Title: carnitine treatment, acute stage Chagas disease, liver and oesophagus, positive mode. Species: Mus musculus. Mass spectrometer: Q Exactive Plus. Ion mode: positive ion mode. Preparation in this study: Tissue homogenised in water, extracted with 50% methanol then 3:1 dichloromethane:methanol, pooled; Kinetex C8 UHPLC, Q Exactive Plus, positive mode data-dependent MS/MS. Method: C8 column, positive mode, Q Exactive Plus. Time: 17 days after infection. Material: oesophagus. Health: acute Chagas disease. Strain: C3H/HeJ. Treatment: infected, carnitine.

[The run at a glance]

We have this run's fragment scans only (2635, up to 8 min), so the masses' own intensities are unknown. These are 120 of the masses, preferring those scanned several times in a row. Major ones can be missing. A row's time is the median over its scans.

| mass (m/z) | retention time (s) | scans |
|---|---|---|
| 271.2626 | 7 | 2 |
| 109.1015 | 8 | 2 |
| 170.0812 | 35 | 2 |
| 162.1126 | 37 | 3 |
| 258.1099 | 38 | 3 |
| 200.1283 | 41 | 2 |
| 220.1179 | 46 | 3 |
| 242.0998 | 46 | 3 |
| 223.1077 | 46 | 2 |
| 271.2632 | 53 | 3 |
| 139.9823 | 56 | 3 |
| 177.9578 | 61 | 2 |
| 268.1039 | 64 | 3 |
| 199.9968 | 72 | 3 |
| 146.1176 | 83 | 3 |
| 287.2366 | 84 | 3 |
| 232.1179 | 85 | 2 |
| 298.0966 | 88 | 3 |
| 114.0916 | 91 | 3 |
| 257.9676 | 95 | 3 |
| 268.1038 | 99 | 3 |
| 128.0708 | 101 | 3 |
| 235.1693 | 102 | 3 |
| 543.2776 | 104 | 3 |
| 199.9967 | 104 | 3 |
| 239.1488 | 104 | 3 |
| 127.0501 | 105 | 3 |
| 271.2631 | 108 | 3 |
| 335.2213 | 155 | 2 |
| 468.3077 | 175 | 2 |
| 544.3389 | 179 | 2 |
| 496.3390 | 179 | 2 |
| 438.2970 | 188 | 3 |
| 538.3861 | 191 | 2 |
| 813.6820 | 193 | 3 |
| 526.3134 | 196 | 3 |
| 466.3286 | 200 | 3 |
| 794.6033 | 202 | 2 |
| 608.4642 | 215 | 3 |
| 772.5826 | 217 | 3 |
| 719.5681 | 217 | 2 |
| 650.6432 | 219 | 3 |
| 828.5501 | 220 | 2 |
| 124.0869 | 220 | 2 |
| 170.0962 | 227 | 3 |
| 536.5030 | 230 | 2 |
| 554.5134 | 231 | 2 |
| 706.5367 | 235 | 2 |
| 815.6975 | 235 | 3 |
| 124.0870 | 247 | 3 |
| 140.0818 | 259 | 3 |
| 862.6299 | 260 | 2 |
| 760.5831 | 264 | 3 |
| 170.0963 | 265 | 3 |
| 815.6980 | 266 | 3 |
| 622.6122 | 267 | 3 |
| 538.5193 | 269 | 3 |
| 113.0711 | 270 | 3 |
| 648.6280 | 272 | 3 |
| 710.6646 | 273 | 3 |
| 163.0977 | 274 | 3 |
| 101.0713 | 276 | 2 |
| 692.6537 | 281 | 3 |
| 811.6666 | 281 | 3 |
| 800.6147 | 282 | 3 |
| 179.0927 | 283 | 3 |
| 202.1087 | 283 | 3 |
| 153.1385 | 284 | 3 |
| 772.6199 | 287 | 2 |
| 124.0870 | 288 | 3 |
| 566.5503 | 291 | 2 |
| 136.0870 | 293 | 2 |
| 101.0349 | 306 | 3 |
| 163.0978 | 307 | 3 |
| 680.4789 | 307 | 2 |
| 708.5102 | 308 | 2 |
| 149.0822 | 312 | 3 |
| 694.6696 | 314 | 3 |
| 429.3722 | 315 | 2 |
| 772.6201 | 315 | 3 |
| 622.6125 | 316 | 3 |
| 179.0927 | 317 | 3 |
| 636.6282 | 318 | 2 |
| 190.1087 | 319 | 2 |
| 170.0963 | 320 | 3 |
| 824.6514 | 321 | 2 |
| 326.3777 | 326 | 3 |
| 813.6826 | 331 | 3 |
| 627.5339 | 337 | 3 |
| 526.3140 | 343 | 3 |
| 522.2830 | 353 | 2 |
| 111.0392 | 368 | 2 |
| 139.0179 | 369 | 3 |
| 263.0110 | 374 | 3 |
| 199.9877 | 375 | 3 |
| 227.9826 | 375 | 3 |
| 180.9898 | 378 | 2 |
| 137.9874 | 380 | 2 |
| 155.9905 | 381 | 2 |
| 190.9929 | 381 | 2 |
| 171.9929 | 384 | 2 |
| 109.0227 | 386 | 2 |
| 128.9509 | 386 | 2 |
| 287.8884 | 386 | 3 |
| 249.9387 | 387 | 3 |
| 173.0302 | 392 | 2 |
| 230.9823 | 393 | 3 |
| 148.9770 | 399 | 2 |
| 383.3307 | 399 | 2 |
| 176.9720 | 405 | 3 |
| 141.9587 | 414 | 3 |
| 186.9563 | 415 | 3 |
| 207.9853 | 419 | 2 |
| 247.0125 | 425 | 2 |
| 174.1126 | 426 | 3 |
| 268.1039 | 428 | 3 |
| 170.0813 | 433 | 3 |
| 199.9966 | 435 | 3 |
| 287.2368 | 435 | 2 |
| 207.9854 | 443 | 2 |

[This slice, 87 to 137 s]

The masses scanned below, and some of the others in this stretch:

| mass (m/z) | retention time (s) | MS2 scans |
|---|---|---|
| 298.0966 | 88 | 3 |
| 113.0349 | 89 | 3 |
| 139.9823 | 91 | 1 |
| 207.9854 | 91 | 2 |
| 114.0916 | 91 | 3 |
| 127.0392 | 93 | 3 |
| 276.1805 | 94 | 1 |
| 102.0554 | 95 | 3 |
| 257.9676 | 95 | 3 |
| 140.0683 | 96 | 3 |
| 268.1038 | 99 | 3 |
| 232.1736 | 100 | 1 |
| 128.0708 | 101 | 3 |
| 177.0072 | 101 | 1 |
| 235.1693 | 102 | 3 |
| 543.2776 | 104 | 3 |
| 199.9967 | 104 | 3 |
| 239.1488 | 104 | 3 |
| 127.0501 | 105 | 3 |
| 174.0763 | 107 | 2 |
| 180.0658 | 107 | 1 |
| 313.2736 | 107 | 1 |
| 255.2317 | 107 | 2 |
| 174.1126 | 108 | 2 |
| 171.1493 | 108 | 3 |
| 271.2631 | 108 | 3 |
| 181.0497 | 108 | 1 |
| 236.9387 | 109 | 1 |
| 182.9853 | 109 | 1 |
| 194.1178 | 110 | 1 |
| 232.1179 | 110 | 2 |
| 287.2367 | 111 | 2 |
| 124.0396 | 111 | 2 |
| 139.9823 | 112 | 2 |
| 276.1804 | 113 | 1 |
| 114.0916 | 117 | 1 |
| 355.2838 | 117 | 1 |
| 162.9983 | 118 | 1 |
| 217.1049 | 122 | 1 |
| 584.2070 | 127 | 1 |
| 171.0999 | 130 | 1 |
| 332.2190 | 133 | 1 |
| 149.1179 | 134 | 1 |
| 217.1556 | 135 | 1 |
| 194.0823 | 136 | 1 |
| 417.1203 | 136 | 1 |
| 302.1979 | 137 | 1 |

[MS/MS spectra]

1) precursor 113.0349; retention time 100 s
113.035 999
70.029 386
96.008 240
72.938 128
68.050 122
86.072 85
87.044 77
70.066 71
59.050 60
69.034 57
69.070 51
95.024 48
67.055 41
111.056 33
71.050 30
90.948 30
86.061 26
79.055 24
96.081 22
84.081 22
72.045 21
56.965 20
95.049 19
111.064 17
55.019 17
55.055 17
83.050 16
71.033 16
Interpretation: [M+H]+ of C4H4N2O2; best candidate, uncertain: Uracil, O=c1cc[nH]c(=O)[nH]1.

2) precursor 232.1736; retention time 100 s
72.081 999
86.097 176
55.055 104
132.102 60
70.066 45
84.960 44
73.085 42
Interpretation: C11H23N2O3+; most likely C11H22N2O3 as [M+H]+. No structure assigned. The selected precursor is its M+1 isotope peak.

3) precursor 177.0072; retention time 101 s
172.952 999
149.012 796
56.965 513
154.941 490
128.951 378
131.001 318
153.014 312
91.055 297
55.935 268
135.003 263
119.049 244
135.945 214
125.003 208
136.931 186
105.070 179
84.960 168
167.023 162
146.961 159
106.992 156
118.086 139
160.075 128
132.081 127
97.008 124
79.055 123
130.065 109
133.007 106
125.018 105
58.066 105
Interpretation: Reads as iron adduct ion (FeC2H9N4O2+).

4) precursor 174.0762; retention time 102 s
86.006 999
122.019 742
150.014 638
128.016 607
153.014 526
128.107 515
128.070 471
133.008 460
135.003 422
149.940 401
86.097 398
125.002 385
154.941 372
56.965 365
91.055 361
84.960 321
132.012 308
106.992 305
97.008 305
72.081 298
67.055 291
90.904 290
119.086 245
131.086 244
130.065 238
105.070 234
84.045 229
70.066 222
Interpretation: Ion formula probably C7H12NO4+. A better scan would help confirm this. Much of the strong signal is not assigned to this ion.

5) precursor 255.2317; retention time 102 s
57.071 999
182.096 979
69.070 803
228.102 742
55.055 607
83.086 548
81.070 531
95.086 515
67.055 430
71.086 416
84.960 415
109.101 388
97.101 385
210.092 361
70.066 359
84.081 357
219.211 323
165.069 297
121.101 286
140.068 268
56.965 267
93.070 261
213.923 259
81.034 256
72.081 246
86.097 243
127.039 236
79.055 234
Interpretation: Neutral losses: 2 H2O to 219.211. Fragments with one fitting formula: 109.101 C8H13+, 97.101 C7H13+, 95.086 C7H11+, 83.086 C6H11+, 81.070 C6H9+, 71.086 C5H11+, 69.070 C5H9+, 67.055 C5H7+, 57.071 C4H9+, 55.055 C4H7+. Formula: undetermined. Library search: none.

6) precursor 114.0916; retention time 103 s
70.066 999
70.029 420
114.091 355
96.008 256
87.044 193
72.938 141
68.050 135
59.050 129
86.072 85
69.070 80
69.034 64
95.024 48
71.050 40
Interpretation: C6H12NO+; most likely C6H11NO as [M+H]+. No structure assigned.
Ranked candidates: Aminocaproic acid, NCCCCCC(=O)O as [M+H-H2O]+: 0.07; 2,4,5-trimethyl-2,5-dihydro-1,3-oxazole, CC1=NC(C)OC1C as [M+H]+: 0.04; 2-[[(1E)-buta-1,3-dienyl]amino]ethanol, C=CC=CNCCO as [M+H]+: 0.03; something else: 0.86
Assigned peaks: 59.050: C3H7O+ (C3H5N lost); 68.050: C4H6N+ (C2H6O lost); 69.034: C4H5O+ (C2H7N lost); 69.070: C5H9+ (CH3NO lost); 70.029: C3H4NO+ (C3H8 lost); 70.066: C4H8N+ (C2H4O lost); 71.050: C4H7O+ (C2H5N lost); 114.091: C6H12NO+ (precursor)

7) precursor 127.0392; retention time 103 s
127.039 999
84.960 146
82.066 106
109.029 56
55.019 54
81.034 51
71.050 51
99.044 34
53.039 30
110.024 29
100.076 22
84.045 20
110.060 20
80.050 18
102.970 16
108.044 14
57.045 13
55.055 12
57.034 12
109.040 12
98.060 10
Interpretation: Ion formula probably C6H7O3+. A better scan would help confirm this.

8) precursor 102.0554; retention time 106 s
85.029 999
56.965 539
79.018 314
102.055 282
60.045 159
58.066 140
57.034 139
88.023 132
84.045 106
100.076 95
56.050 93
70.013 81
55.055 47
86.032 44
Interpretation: C4H8NO2+; most likely C4H7NO2 as [M+H]+. No structure assigned.
Ranked candidates for C4H7NO2 [M+H]+: Acetoacetamide, CC(=O)CC(N)=O: 0.24; something else: 0.76
Assigned peaks: 56.050: C3H6N+ (CH2O2 lost); 57.034: C3H5O+ (CH3NO lost); 58.066: C3H8N+ (CO2 lost); 60.045: C2H6NO+ (C2H2O lost); 84.045: C4H6NO+ (H2O lost); 85.029: C4H5O2+ (NH3 lost); 102.055: C4H8NO2+ (precursor)

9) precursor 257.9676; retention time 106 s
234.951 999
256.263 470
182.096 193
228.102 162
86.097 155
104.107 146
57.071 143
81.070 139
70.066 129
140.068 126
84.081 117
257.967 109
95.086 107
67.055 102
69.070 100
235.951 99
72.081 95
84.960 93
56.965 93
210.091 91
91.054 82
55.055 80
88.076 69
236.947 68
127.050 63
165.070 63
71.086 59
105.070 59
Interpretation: Likely inorganic or metal-containing ion. A better scan would help confirm this.

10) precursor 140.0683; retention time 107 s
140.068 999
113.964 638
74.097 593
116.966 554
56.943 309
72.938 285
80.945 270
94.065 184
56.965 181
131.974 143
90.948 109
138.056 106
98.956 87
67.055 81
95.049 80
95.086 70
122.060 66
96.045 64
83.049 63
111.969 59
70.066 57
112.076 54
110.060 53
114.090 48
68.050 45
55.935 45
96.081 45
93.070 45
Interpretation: Likely inorganic or metal-containing ion. A better scan would help confirm this.

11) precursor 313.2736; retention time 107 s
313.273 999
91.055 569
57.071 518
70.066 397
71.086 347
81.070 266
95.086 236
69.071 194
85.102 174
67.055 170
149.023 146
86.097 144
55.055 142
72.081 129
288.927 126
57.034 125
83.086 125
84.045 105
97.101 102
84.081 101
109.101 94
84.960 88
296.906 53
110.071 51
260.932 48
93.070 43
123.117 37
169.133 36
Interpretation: Fragments with one fitting formula: 123.117 C9H15+, 110.071 C5H8N3+, 109.101 C8H13+, 97.101 C7H13+, 95.086 C7H11+, 93.070 C7H9+, 91.055 C7H7+, 86.097 C5H12N+, 85.102 C6H13+, 84.081 C5H10N+, 84.045 C4H6NO+, 83.086 C6H11+, 81.070 C6H9+, 72.081 C4H10N+, 71.086 C5H11+, 70.066 C4H8N+, 69.071 C5H9+, 67.055 C5H7+, 57.071 C4H9+, 57.034 C3H5O+, 55.055 C4H7+. Formula: undetermined. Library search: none.

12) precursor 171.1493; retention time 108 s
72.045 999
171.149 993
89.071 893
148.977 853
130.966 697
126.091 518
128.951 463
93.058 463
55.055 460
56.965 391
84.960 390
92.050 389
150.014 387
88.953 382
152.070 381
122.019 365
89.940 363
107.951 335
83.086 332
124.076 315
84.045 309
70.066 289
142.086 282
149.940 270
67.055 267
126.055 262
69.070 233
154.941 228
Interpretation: Ion formula probably C9H19N2O+.

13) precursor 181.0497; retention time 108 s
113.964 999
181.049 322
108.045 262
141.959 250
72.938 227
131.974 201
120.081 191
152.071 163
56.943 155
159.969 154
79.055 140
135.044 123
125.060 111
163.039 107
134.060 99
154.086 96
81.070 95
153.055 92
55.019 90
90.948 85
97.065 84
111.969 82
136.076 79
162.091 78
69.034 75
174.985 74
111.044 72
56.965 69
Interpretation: Neutral losses: H2O to 163.039, CH2O2 to 135.044. Fragments with one fitting formula: 153.055 C8H9O3+, 111.044 C6H7O2+, 108.045 C6H6NO+, 79.055 C6H7+, 69.034 C4H5O+, 55.019 C3H3O+. Formula: undetermined. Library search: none.

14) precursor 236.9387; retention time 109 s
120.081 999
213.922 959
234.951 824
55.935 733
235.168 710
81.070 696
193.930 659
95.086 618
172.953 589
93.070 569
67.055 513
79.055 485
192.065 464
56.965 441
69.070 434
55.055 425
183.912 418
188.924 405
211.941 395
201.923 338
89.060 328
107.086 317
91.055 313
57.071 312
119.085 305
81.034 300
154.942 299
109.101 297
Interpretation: Formula: undetermined. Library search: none.

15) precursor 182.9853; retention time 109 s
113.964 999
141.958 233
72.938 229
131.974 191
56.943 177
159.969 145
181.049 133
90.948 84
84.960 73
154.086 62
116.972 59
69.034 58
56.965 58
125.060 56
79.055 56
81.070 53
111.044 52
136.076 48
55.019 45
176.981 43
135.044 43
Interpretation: Reads as iron adduct ion (FeC5H7N2O2+).

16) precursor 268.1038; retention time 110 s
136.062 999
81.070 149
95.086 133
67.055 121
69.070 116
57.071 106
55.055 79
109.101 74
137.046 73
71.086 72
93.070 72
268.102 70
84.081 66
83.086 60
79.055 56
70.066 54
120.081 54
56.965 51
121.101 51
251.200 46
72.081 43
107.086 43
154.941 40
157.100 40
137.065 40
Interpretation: [M+H]+ of C10H13N5O4; a weak lead is Adenosine, Nc1ncnc2c1ncn2C1OC(CO)C(O)C1O or something close to it.
Ranked candidates for C10H13N5O4 [M+H]+: Adenosine, Nc1ncnc2c1ncn2C1OC(CO)C(O)C1O: 0.11; something else: 0.89
Assigned peaks: 55.055: C4H7+; 57.071: C4H9+; 67.055: C5H7+; 69.070: C5H9+ (C5H5N5O4 lost); 70.066: C4H8N+ (C6H6N4O4 lost); 71.086: C5H11+ (C5H3N5O4 lost); 72.081: C4H10N+ (C6H4N4O4 lost); 79.055: C6H7+ (C4H7N5O4 lost); 81.070: C6H9+ (C4H5N5O4 lost); 83.086: C6H11+ (C4H3N5O4 lost); 84.081: C5H10N+ (C5H4N4O4 lost); 93.070: C7H9+ (C3H5N5O4 lost); 95.086: C7H11+ (C3H3N5O4 lost); 120.081: C8H10N+ (C2H4N4O4 lost); 136.062: C5H6N5+ (C5H8O4 lost); 137.046: C5H5N4O+ (C5H9NO3 lost); 268.102: C10H14N5O4+ (precursor)

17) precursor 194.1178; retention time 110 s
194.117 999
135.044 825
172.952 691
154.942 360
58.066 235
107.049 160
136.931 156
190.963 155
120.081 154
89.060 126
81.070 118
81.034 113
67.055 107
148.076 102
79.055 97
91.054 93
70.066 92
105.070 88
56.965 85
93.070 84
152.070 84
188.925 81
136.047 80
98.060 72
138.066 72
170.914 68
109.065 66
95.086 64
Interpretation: C11H16NO2+; most likely C11H15NO2 as [M+H]+. No structure assigned.
Assigned peaks: 58.066: C3H8N+ (C8H8O2 lost); 67.055: C5H7+ (C6H9NO2 lost); 70.066: C4H8N+ (C7H8O2 lost); 79.055: C6H7+ (C5H9NO2 lost); 81.034: C5H5O+ (C6H11NO lost); 81.070: C6H9+ (C5H7NO2 lost); 91.054: C7H7+ (C4H9NO2 lost); 93.070: C7H9+ (C4H7NO2 lost); 95.086: C7H11+ (C4H5NO2 lost); 98.060: C5H8NO+ (C6H8O lost); 105.070: C8H9+ (C3H7NO2 lost); 107.049: C7H7O+ (C4H9NO lost); 109.065: C7H9O+ (C4H7NO lost); 120.081: C8H10N+ (C3H6O2 lost); 135.044: C8H7O2+ (C3H9N lost); 148.076: C9H10NO+ (C2H6O lost); 152.070: C8H10NO2+ (C3H6 lost); 194.117: C11H16NO2+ (precursor)

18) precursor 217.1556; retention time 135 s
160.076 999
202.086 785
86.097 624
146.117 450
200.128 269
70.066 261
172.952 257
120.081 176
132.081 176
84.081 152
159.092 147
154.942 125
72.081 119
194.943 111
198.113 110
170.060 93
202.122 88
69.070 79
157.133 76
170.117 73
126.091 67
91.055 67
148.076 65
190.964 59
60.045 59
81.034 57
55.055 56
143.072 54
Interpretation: Ion formula C10H21N2O3+; adduct and structure open. A better scan would help confirm this.

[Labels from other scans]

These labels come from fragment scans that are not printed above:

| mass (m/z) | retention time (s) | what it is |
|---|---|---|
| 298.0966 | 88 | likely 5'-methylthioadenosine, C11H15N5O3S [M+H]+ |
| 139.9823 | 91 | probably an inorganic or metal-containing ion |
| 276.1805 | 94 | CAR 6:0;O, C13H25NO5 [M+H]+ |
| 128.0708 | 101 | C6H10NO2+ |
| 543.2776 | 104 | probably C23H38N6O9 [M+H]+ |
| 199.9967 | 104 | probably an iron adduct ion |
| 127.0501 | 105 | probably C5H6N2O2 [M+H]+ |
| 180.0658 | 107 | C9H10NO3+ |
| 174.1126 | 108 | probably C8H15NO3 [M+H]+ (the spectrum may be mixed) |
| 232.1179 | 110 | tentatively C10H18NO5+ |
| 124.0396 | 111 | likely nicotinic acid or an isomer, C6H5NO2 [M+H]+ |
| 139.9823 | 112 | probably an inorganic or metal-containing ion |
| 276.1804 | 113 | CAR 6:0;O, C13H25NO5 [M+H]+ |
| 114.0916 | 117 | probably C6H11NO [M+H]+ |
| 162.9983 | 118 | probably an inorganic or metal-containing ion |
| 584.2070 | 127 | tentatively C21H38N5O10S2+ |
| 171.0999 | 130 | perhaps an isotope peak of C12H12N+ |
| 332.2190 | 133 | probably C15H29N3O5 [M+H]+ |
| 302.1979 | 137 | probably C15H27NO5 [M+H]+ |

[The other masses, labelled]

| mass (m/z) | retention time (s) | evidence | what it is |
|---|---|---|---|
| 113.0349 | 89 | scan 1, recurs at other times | tentatively Uracil, C4H4N2O2 [M+H]+ (perhaps background, or a peak's tail) |
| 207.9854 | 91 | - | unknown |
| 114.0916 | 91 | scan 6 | probably C6H11NO [M+H]+ |
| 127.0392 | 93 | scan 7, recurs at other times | tentatively C6H7O3+ (perhaps background, or a peak's tail) |
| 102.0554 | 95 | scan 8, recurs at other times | probably C4H7NO2 [M+H]+ (perhaps background, or a peak's tail) |
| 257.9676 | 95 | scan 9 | probably an inorganic or metal-containing ion |
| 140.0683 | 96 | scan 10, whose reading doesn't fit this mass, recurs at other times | unknown (perhaps background, or a peak's tail) |
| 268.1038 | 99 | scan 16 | tentatively Adenosine or an isomer, C10H13N5O4 [M+H]+ |
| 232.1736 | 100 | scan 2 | perhaps an isotope peak of C11H23N2O3+ |
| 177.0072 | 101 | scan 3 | probably an iron adduct ion |
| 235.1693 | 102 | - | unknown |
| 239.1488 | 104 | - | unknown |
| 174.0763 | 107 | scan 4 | tentatively C7H12NO4+ (the spectrum may be mixed) |
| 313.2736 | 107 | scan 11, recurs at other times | unknown (perhaps background, or a peak's tail) |
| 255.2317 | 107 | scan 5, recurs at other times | unknown (perhaps background, or a peak's tail) |
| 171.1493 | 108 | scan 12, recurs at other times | tentatively C9H19N2O+ (perhaps background, or a peak's tail) |
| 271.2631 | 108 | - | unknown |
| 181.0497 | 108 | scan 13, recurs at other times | unknown (perhaps background, or a peak's tail) |
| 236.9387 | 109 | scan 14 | unknown |
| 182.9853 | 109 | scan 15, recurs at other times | probably an iron adduct ion (perhaps background, or a peak's tail) |
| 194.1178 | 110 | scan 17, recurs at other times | probably C11H15NO2 [M+H]+ (perhaps background, or a peak's tail) |
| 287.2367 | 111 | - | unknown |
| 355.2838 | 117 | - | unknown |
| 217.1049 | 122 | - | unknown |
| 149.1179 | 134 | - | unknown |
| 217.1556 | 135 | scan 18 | probably C10H21N2O3+ |
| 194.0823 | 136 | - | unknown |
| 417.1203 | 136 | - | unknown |